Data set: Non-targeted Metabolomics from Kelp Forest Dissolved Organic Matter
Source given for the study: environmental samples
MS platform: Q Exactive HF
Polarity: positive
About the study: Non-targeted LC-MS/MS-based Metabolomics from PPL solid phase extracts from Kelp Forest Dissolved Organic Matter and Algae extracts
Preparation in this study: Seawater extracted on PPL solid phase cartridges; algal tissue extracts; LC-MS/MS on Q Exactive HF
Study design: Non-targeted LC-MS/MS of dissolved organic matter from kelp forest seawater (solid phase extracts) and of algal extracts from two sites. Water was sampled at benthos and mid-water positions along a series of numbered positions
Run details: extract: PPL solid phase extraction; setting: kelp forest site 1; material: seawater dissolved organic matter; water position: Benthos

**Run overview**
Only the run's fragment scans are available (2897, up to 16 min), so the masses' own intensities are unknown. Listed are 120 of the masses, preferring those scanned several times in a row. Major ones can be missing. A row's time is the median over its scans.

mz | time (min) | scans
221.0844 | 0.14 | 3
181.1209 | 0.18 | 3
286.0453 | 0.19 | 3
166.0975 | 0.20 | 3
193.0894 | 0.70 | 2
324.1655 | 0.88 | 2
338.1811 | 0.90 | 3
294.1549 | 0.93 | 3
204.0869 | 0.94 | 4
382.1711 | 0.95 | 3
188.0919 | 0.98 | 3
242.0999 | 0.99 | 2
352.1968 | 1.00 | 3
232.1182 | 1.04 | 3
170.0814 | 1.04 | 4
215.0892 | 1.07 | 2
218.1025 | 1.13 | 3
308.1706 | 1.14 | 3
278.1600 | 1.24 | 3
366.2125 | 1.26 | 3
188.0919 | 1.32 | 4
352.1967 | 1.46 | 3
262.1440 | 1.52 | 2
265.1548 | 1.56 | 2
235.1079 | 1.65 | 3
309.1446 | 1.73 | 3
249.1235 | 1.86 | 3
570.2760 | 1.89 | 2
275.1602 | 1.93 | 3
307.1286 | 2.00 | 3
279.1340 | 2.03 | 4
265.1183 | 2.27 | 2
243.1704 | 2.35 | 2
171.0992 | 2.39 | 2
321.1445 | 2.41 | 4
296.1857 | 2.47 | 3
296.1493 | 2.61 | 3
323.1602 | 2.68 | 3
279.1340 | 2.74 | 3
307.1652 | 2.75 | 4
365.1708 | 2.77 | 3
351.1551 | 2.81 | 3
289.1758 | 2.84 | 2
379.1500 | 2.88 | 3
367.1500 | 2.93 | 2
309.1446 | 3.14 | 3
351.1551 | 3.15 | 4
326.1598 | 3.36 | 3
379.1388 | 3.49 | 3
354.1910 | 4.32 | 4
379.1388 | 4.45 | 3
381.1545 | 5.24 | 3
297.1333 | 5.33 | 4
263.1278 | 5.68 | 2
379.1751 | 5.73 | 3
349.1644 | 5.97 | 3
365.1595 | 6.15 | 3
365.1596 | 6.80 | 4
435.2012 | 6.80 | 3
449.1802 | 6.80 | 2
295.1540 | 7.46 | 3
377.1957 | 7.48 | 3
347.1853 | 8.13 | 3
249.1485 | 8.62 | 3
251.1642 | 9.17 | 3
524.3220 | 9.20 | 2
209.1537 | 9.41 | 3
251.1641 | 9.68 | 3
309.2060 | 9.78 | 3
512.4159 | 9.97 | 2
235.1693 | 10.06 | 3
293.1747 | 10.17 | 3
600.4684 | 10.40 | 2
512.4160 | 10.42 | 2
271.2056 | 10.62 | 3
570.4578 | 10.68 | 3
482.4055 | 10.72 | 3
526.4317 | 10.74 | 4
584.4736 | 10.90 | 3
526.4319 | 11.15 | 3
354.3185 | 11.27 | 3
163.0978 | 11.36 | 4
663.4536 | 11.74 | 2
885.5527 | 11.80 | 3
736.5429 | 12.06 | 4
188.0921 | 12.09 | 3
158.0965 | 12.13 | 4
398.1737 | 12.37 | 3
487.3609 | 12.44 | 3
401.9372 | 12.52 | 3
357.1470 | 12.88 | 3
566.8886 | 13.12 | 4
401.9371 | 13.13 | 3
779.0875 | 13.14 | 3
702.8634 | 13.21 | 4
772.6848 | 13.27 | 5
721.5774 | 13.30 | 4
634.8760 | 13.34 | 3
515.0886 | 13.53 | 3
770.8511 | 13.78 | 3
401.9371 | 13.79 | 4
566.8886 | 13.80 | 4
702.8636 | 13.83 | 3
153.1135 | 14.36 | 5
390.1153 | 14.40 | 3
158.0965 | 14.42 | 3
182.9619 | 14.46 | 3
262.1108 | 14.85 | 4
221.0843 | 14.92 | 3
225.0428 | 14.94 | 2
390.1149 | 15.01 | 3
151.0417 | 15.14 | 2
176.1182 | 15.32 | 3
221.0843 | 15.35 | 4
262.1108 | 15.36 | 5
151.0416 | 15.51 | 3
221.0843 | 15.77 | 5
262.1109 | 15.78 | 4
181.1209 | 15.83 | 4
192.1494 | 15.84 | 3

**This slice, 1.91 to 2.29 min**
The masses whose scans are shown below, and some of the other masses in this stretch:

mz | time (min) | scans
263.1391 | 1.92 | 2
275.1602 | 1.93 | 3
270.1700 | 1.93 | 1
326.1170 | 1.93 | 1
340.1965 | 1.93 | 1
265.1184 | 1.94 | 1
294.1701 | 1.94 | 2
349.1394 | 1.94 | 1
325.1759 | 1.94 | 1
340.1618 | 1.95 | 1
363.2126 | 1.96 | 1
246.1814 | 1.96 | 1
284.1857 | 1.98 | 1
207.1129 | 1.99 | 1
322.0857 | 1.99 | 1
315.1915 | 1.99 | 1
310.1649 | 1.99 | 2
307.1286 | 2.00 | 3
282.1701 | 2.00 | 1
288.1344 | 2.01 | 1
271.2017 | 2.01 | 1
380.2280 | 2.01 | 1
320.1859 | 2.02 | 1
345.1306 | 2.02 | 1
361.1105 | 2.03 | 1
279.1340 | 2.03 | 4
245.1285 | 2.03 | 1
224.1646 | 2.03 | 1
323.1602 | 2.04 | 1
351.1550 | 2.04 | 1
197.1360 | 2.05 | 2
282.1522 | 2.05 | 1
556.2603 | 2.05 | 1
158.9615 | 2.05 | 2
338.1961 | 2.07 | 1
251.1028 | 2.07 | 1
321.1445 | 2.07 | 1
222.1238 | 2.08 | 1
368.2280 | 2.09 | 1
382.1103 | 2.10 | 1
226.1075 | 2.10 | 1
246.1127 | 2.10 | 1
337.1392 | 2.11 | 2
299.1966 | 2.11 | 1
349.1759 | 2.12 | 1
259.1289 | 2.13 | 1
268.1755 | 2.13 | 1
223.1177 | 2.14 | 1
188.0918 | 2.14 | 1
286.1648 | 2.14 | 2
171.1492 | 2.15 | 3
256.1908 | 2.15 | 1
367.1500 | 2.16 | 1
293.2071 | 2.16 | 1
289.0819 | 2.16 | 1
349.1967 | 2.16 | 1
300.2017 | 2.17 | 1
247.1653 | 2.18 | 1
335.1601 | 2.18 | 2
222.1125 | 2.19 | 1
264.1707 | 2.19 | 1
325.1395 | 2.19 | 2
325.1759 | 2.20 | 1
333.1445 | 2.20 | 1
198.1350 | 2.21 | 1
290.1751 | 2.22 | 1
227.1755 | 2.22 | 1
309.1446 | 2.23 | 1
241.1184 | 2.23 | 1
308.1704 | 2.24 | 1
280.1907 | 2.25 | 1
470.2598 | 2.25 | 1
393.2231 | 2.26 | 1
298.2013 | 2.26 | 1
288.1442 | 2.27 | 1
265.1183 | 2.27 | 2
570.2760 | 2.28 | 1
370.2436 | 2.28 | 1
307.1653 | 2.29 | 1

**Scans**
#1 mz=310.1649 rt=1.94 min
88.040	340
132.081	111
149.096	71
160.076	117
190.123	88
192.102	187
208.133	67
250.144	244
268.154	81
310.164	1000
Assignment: Composition C16H24NO5+; not identified further.
Peak assignments: 88.040 C3H6NO2+; 132.081 C9H10N+; 149.096 C10H13O+; 160.076 C10H10NO+; 190.123 C12H16NO+; 192.102 C11H14NO2+; 208.133 C12H18NO2+; 250.144 C14H20NO3+; 268.154 C14H22NO4+; 310.164 precursor

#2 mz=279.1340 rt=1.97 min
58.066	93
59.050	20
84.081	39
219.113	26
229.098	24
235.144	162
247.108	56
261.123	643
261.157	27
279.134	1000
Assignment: Tentative composition C14H19N2O4+.
Peak assignments: 58.066 C3H8N+; 84.081 C5H10N+; 235.144 C13H19N2O2+; 247.108 C13H15N2O3+; 261.123 C14H17N2O3+; 279.134 precursor

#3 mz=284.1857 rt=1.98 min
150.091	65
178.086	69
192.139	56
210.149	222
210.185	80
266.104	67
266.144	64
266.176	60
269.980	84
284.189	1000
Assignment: Mass differences fit H2O to 266.176, C2H2O3 to 210.185.

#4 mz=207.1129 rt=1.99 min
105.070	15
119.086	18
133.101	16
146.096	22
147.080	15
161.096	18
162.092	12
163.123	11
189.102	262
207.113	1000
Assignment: Composition C11H15N2O2+; not identified further.
Peak assignments: 105.070 C8H9+; 119.086 C9H11+; 133.101 C10H13+; 146.096 C10H12N+; 147.080 C10H11O+; 162.092 C10H12NO+; 163.123 C10H15N2+; 189.102 C11H13N2O+; 207.113 precursor

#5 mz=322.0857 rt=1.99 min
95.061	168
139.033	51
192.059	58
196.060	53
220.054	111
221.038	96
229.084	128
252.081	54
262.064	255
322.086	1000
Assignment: Candidate ion formulas, none certain: C14H16N3O4S+, score 0.84. Top candidate: [M+H]+ of C14H15N3O4S. Assuming C14H16N3O4S+: fragments: 262.064 C12H12N3O2S+, 252.081 C11H14N3O2S+, 221.038 C10H9N2O2S+, 220.054 C10H10N3OS+, 196.060 C9H10NO4+, 192.059 C9H10N3S+, 139.033 C6H7N2S+, 95.061 C5H7N2+. Mass differences fit C2H4O2 to 262.064.

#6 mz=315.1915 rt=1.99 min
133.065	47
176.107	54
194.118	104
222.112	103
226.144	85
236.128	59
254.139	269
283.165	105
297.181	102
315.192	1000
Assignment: Tentative composition C15H27N2O5+.
Peak assignments: 133.065 C9H9O+; 194.118 C11H16NO2+; 222.112 C12H16NO3+; 226.144 C12H20NO3+; 236.128 C13H18NO3+; 254.139 C13H20NO4+; 283.165 C14H23N2O4+; 297.181 C15H25N2O4+; 315.192 precursor

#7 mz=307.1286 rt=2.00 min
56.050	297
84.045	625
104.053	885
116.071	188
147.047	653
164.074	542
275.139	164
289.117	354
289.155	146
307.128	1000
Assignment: Composition C15H19N2O5+; not identified further. A better scan would help confirm this.

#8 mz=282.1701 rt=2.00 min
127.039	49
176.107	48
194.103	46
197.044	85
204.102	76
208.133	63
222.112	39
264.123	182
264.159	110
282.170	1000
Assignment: Composition C15H24NO4+; not identified further.
Peak assignments: 127.039 C6H7O3+; 176.107 C11H14NO+; 204.102 C12H14NO2+; 208.133 C12H18NO2+; 264.159 C15H22NO3+; 282.170 precursor

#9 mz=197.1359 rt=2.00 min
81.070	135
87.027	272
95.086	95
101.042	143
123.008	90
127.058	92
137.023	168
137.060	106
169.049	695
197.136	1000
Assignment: Small ions: 95.086 C7H11+, 81.070 C6H9+.

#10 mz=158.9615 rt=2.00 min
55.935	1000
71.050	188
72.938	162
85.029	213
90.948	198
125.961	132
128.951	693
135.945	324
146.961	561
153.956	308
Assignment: Likely salt cluster ion.

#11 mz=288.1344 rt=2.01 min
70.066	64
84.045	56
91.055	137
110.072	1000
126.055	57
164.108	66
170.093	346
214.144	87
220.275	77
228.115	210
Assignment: Composition C15H18N3O3+; not identified further. Likely class: Carboxylic acids and derivatives.
Peak assignments: 70.066 C4H8N+; 84.045 C4H6NO+; 91.055 C7H7+; 110.072 C5H8N3+; 126.055 C6H8NO2+; 164.108 C10H14NO+; 170.093 C7H12N3O2+

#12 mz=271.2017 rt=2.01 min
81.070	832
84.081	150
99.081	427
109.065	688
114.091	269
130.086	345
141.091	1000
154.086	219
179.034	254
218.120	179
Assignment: Likely formula C14H26N2O3 ([M+H]+, ion C14H27N2O3+).
Peak assignments: 81.070 C6H9+; 84.081 C5H10N+; 99.081 C6H11O+; 109.065 C7H9O+; 114.091 C6H12NO+; 130.086 C6H12NO2+; 141.091 C8H13O2+; 154.086 C8H12NO2+

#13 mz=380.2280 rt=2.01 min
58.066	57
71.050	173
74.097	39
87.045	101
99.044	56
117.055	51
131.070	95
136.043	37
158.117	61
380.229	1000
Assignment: Tentative composition C17H34NO8+.
Possible structures (probability): COC(=O)CCOCCOCCOCCOCCNC(=O)OC(C)(C)C as [M+H]+ 0.09; C#CCOCCOCCOCCOCCOCCOCCC(=O)OC as [M+NH4]+ 0.04; not listed 0.87
Peak assignments: 58.066 C3H8N+; 71.050 C4H7O+; 74.097 C4H12N+; 87.045 C4H7O2+; 99.044 C5H7O2+; 117.055 C5H9O3+; 131.070 C6H11O3+; 158.117 C8H16NO2+; 380.229 precursor

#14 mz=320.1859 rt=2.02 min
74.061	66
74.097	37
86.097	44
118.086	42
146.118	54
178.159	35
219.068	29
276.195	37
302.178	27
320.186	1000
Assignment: Composition C18H26NO4+; not identified further.
Peak assignments: 74.061 C3H8NO+; 74.097 C4H12N+; 86.097 C5H12N+; 118.086 C5H12NO2+; 146.118 C7H16NO2+; 178.159 C12H20N+; 320.186 precursor

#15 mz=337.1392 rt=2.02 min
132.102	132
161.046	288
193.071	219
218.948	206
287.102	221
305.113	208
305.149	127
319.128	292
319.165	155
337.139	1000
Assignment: Likely formula C16H20N2O6 ([M+H]+, ion C16H21N2O6+).

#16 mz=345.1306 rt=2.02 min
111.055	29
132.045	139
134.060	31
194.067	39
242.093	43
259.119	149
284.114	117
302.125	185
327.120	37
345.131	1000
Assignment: Tentative composition C15H17N6O4+.
Peak assignments: 111.055 C5H7N2O+; 132.045 C8H6NO+; 134.060 C8H8NO+; 194.067 C7H8N5O2+; 242.093 C13H12N3O2+; 259.119 C13H15N4O2+; 284.114 C14H14N5O2+; 302.125 C14H16N5O3+; 327.120 C15H15N6O3+; 345.131 precursor

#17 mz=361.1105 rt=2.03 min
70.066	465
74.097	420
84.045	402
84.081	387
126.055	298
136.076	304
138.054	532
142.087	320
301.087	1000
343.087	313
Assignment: Small ions: 142.087 C7H12NO2+, 136.076 C8H10NO+, 84.081 C5H10N+, 84.045 C4H6NO+, 74.097 C4H12N+, 70.066 C4H8N+.

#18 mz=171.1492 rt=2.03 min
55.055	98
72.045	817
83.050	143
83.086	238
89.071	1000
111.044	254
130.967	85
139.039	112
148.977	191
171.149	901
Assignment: Tentatively 3-Cyclohexyl-1,1-dimethylurea, CN(C)C(=O)NC1CCCCC1 (C9H18N2O, [M+H]+).
Possible structures for C9H18N2O [M+H]+ (probability): 3-Cyclohexyl-1,1-dimethylurea, CN(C)C(=O)NC1CCCCC1 0.63; not listed 0.37
Peak assignments: 55.055 C4H7+; 72.045 C3H6NO+; 83.050 C5H7O+; 83.086 C6H11+; 89.071 C3H9N2O+; 171.149 precursor

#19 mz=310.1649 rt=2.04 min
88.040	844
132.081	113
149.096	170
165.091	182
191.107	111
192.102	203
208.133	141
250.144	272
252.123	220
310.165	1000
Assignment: Composition C16H24NO5+; not identified further.
Peak assignments: 88.040 C3H6NO2+; 132.081 C9H10N+; 149.096 C10H13O+; 165.091 C10H13O2+; 191.107 C12H15O2+; 192.102 C11H14NO2+; 208.133 C12H18NO2+; 250.144 C14H20NO3+; 252.123 C13H18NO4+; 310.165 precursor

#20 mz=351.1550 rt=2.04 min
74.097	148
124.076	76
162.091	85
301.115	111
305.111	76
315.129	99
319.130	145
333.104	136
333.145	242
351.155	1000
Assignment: Likely formula C17H22N2O6 ([M+H]+, ion C17H23N2O6+).
Possible structures for C17H22N2O6 [M+H]+ (probability): COCCNC(=O)c1c(-c2ccc(OC)c(OC)c2)noc1C(C)O 0.09; COC(=O)C1=C(Nc2ccc(C(C)O)cc2OC)C(=O)N(CCO)C1 0.07; CCOc1cc(-c2noc(N)c2C(=O)OC)cc(OCC)c1OCC 0.03; not listed 0.81
Peak assignments: 74.097 C4H12N+; 124.076 C7H10NO+; 162.091 C10H12NO+; 319.130 C16H19N2O5+; 333.145 C17H21N2O5+; 351.155 precursor

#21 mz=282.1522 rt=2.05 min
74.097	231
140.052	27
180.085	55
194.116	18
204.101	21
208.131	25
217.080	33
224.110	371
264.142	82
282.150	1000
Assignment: Candidate ion formulas, none certain: C15H24NO2S+, score 0.92. Top candidate: [M+H]+ of C15H23NO2S. Assuming C15H24NO2S+: peaks explained: 264.142 C15H22NOS+, 224.110 C12H18NOS+, 180.085 C10H14NS+, 74.097 C4H12N+. Mass differences fit H2O to 264.142.

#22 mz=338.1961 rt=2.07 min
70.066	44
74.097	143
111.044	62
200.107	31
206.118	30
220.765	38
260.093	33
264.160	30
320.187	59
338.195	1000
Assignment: Tentative composition C18H28NO5+.
Possible structures for C18H27NO5 [M+H]+ (probability): Tuberospironine, CC1CC(C2CCC3N2CCCCC32OC(=O)C(C)C2O)OC1=O 0.11; CC1CC(C2CCC3N2CC(O)CCC32CC(C)C(=O)O2)OC1=O 0.05; not listed 0.84
Peak assignments: 70.066 C4H8N+; 74.097 C4H12N+; 111.044 C6H7O2+; 206.118 C12H16NO2+; 264.160 C15H22NO3+; 320.187 C18H26NO4+; 338.195 precursor

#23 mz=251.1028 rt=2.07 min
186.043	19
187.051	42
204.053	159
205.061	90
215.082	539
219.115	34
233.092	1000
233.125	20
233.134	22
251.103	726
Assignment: Composition C12H15N2O4+; not identified further.
Peak assignments: 187.051 C10H7N2O2+; 204.053 C10H8N2O3+•; 205.061 C10H9N2O3+; 215.082 C12H11N2O2+; 233.092 C12H13N2O3+; 251.103 precursor

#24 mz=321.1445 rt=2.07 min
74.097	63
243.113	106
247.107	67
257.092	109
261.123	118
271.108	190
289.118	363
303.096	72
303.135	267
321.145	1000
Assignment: Composition C16H21N2O5+; not identified further.
Possible structures for C16H22N2O6 [M+H-H2O]+ (probability): Pyriferine b, C=C1CCC(OC)C(=O)C1=C(O)C1(C)NC(=O)CCC(N)C(=O)O1 0.18; not listed 0.82
Peak assignments: 74.097 C4H12N+; 243.113 C14H15N2O2+; 247.107 C13H15N2O3+; 257.092 C14H13N2O3+; 261.123 C14H17N2O3+; 271.108 C15H15N2O3+; 289.118 C15H17N2O4+; 303.135 C16H19N2O4+; 321.145 precursor

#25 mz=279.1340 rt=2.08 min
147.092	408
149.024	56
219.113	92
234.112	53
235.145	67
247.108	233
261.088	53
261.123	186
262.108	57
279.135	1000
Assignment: Composition C14H19N2O4+; not identified further.
Peak assignments: 147.092 C9H11N2+; 149.024 C8H5O3+; 219.113 C12H15N2O2+; 234.112 C13H16NO3+; 235.145 C13H19N2O2+; 247.108 C13H15N2O3+; 261.123 C14H17N2O3+; 262.108 C14H16NO4+; 279.135 precursor

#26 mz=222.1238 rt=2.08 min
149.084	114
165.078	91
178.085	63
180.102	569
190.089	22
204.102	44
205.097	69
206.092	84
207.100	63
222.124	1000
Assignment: Likely formula C11H15N3O2 ([M+H]+, ion C11H16N3O2+).
Possible structures for C11H15N3O2 [M+H]+ (probability): 7,8-dimethoxy-4,5-dihydro-1H-1,3-benzodiazepin-2-amine, COc1cc2c(cc1OC)NC(N)=NCC2 0.43; 5-(3,4-dimethoxyphenyl)-4,5-dihydro-1H-imidazol-2-amine, COc1ccc(C2CN=C(N)N2)cc1OC 0.12; 6,7-dimethoxy-N-methyl-3,4-dihydro-1H-quinazolin-2-imine, CN=C1NCc2cc(OC)c(OC)cc2N1 0.03; not listed 0.42
Peak assignments: 149.084 C9H11NO+•; 165.078 C9H11NO2+•; 180.102 C10H14NO2+; 205.097 C11H13N2O2+; 206.092 C10H12N3O2+; 207.100 C10H13N3O2+•; 222.124 precursor

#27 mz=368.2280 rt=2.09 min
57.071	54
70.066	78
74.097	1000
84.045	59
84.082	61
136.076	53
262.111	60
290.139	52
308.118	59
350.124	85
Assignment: Small ions: 136.076 C8H10NO+, 84.045 C4H6NO+.

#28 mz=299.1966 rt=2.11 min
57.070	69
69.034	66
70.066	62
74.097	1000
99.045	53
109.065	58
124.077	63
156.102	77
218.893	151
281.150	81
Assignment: Tentative composition C15H27N2O4+. Another ion of the same compound would help confirm this.
Peak assignments: 57.070 C4H9+; 69.034 C4H5O+; 70.066 C4H8N+; 74.097 C4H12N+; 99.045 C5H7O2+; 109.065 C7H9O+; 124.077 C7H10NO+; 156.102 C8H14NO2+

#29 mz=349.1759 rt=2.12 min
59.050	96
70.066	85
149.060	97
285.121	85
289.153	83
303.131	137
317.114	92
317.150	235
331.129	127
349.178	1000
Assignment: Likely formula C18H24N2O5 ([M+H]+, ion C18H25N2O5+).
Peak assignments: 59.050 C3H7O+; 70.066 C4H8N+; 149.060 C9H9O2+; 317.150 C17H21N2O4+; 349.178 precursor

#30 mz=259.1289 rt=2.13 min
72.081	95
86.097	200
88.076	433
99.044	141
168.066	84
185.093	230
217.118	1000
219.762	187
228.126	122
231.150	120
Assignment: Likely formula C11H18N2O5 ([M+H]+, ion C11H19N2O5+).
Peak assignments: 72.081 C4H10N+; 86.097 C5H12N+; 88.076 C4H10NO+; 99.044 C5H7O2+; 168.066 C8H10NO3+; 185.093 C8H13N2O3+; 217.118 C9H17N2O4+

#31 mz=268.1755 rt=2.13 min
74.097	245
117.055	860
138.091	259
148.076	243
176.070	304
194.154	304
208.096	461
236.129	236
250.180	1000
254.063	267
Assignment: Tentative composition C11H26NO6+. This spectrum alone may not be enough to confirm it.

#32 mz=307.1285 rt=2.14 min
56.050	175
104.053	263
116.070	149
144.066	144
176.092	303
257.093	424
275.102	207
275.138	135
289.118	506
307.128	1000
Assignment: Tentative composition C15H19N2O5+.
Peak assignments: 56.050 C3H6N+; 116.070 C5H10NO2+; 144.066 C6H10NO3+; 176.092 C7H14NO4+; 257.093 C14H13N2O3+; 307.128 precursor

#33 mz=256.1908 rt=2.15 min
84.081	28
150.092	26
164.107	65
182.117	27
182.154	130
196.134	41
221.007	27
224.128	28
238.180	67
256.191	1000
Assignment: Likely formula C14H25NO3 ([M+H]+, ion C14H26NO3+).
Peak assignments: 84.081 C5H10N+; 182.117 C10H16NO2+; 182.154 C11H20NO+; 196.134 C11H18NO2+; 238.180 C14H24NO2+; 256.191 precursor

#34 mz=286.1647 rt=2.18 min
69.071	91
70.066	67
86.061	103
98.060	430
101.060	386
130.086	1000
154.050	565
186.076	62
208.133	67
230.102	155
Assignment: Composition C14H24NO5+; not identified further.
Peak assignments: 69.071 C5H9+; 70.066 C4H8N+; 86.061 C4H8NO+; 98.060 C5H8NO+; 101.060 C5H9O2+; 130.086 C6H12NO2+; 154.050 C7H8NO3+; 186.076 C8H12NO4+; 208.133 C12H18NO2+

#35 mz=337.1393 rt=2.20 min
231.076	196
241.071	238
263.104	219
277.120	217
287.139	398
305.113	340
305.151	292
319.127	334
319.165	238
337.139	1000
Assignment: Likely formula C16H20N2O6 ([M+H]+, ion C16H21N2O6+).

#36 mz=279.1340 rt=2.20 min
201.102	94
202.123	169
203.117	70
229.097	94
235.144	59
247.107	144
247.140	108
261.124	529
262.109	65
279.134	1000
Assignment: Composition C14H19N2O4+; not identified further.
Peak assignments: 201.102 C12H13N2O+; 202.123 C13H16NO+; 229.097 C13H13N2O2+; 247.107 C13H15N2O3+; 261.124 C14H17N2O3+; 262.109 C14H16NO4+; 279.134 precursor

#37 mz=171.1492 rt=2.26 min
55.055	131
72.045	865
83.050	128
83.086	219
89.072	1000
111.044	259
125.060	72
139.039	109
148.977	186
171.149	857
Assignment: Tentatively 3-Cyclohexyl-1,1-dimethylurea, CN(C)C(=O)NC1CCCCC1 (C9H18N2O, [M+H]+).
Possible structures for C9H18N2O [M+H]+ (probability): 3-Cyclohexyl-1,1-dimethylurea, CN(C)C(=O)NC1CCCCC1 0.61; not listed 0.39
Peak assignments: 55.055 C4H7+; 72.045 C3H6NO+; 83.050 C5H7O+; 83.086 C6H11+; 89.072 C3H9N2O+; 171.149 precursor

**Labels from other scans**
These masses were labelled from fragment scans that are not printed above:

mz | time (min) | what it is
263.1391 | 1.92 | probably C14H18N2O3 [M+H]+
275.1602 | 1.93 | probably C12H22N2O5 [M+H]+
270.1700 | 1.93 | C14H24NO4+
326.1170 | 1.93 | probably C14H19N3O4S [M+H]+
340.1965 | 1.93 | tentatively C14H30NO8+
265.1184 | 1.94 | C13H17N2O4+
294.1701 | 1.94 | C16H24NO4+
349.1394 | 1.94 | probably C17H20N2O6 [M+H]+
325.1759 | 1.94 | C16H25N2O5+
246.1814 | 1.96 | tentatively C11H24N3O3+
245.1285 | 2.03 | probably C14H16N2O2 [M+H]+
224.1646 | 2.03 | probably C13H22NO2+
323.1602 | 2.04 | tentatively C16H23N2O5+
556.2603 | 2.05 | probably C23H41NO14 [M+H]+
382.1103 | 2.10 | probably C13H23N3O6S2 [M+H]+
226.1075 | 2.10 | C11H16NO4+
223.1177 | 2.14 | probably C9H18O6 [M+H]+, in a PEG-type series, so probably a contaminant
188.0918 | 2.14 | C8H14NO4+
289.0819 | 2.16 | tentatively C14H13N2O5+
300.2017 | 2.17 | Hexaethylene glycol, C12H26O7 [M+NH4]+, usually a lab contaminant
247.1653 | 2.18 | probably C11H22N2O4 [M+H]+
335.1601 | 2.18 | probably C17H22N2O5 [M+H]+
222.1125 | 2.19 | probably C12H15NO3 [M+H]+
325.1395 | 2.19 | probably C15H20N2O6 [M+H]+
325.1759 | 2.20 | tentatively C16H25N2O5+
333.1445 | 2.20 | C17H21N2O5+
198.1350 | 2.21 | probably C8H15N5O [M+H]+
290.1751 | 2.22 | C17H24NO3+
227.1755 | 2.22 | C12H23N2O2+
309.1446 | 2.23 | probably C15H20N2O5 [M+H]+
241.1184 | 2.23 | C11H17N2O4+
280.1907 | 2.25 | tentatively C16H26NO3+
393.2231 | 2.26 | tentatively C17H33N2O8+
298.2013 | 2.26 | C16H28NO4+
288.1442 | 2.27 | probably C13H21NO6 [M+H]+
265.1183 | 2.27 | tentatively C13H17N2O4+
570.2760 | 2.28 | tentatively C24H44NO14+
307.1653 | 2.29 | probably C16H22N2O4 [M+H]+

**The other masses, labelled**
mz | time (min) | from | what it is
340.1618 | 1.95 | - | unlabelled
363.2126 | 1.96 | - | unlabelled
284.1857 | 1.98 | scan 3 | unlabelled
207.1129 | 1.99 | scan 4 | C11H15N2O2+
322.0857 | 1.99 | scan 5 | unlabelled
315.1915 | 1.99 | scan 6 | tentatively C15H27N2O5+
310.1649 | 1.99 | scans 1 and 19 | C16H24NO5+
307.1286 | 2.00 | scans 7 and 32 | probably C15H19N2O5+
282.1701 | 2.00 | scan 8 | C15H24NO4+
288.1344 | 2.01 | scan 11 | C15H18N3O3+
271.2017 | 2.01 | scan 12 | probably C14H26N2O3 [M+H]+
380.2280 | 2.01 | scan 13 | tentatively C17H34NO8+
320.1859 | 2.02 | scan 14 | C18H26NO4+
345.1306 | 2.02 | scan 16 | tentatively C15H17N6O4+
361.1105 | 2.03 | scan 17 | unlabelled
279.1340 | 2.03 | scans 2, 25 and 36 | tentatively C14H19N2O4+
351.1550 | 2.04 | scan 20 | probably C17H22N2O6 [M+H]+
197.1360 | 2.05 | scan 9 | unlabelled
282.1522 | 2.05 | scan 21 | unlabelled
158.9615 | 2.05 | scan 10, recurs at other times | probably a salt cluster ion (perhaps background, or a peak's tail)
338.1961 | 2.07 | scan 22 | tentatively C18H28NO5+
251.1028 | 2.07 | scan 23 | C12H15N2O4+
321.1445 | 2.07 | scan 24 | C16H21N2O5+
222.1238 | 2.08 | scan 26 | probably C11H15N3O2 [M+H]+
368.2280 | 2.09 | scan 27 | unlabelled
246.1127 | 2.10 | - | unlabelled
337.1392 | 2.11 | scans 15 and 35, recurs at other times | probably C16H20N2O6 [M+H]+ (perhaps background, or a peak's tail)
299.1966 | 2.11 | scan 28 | tentatively C15H27N2O4+
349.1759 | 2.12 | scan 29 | probably C18H24N2O5 [M+H]+
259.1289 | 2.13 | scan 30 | probably C11H18N2O5 [M+H]+
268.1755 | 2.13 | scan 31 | tentatively C11H26NO6+
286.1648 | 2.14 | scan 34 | C14H24NO5+
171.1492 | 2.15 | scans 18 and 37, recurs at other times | tentatively 3-Cyclohexyl-1,1-dimethylurea, C9H18N2O [M+H]+ (perhaps background, or a peak's tail)
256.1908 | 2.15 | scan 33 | probably C14H25NO3 [M+H]+
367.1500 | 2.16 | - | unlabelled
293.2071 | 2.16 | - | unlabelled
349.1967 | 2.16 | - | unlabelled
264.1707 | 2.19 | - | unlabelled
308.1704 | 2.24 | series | likely an ethoxylated polymer, one of a series with steps of C2H4O
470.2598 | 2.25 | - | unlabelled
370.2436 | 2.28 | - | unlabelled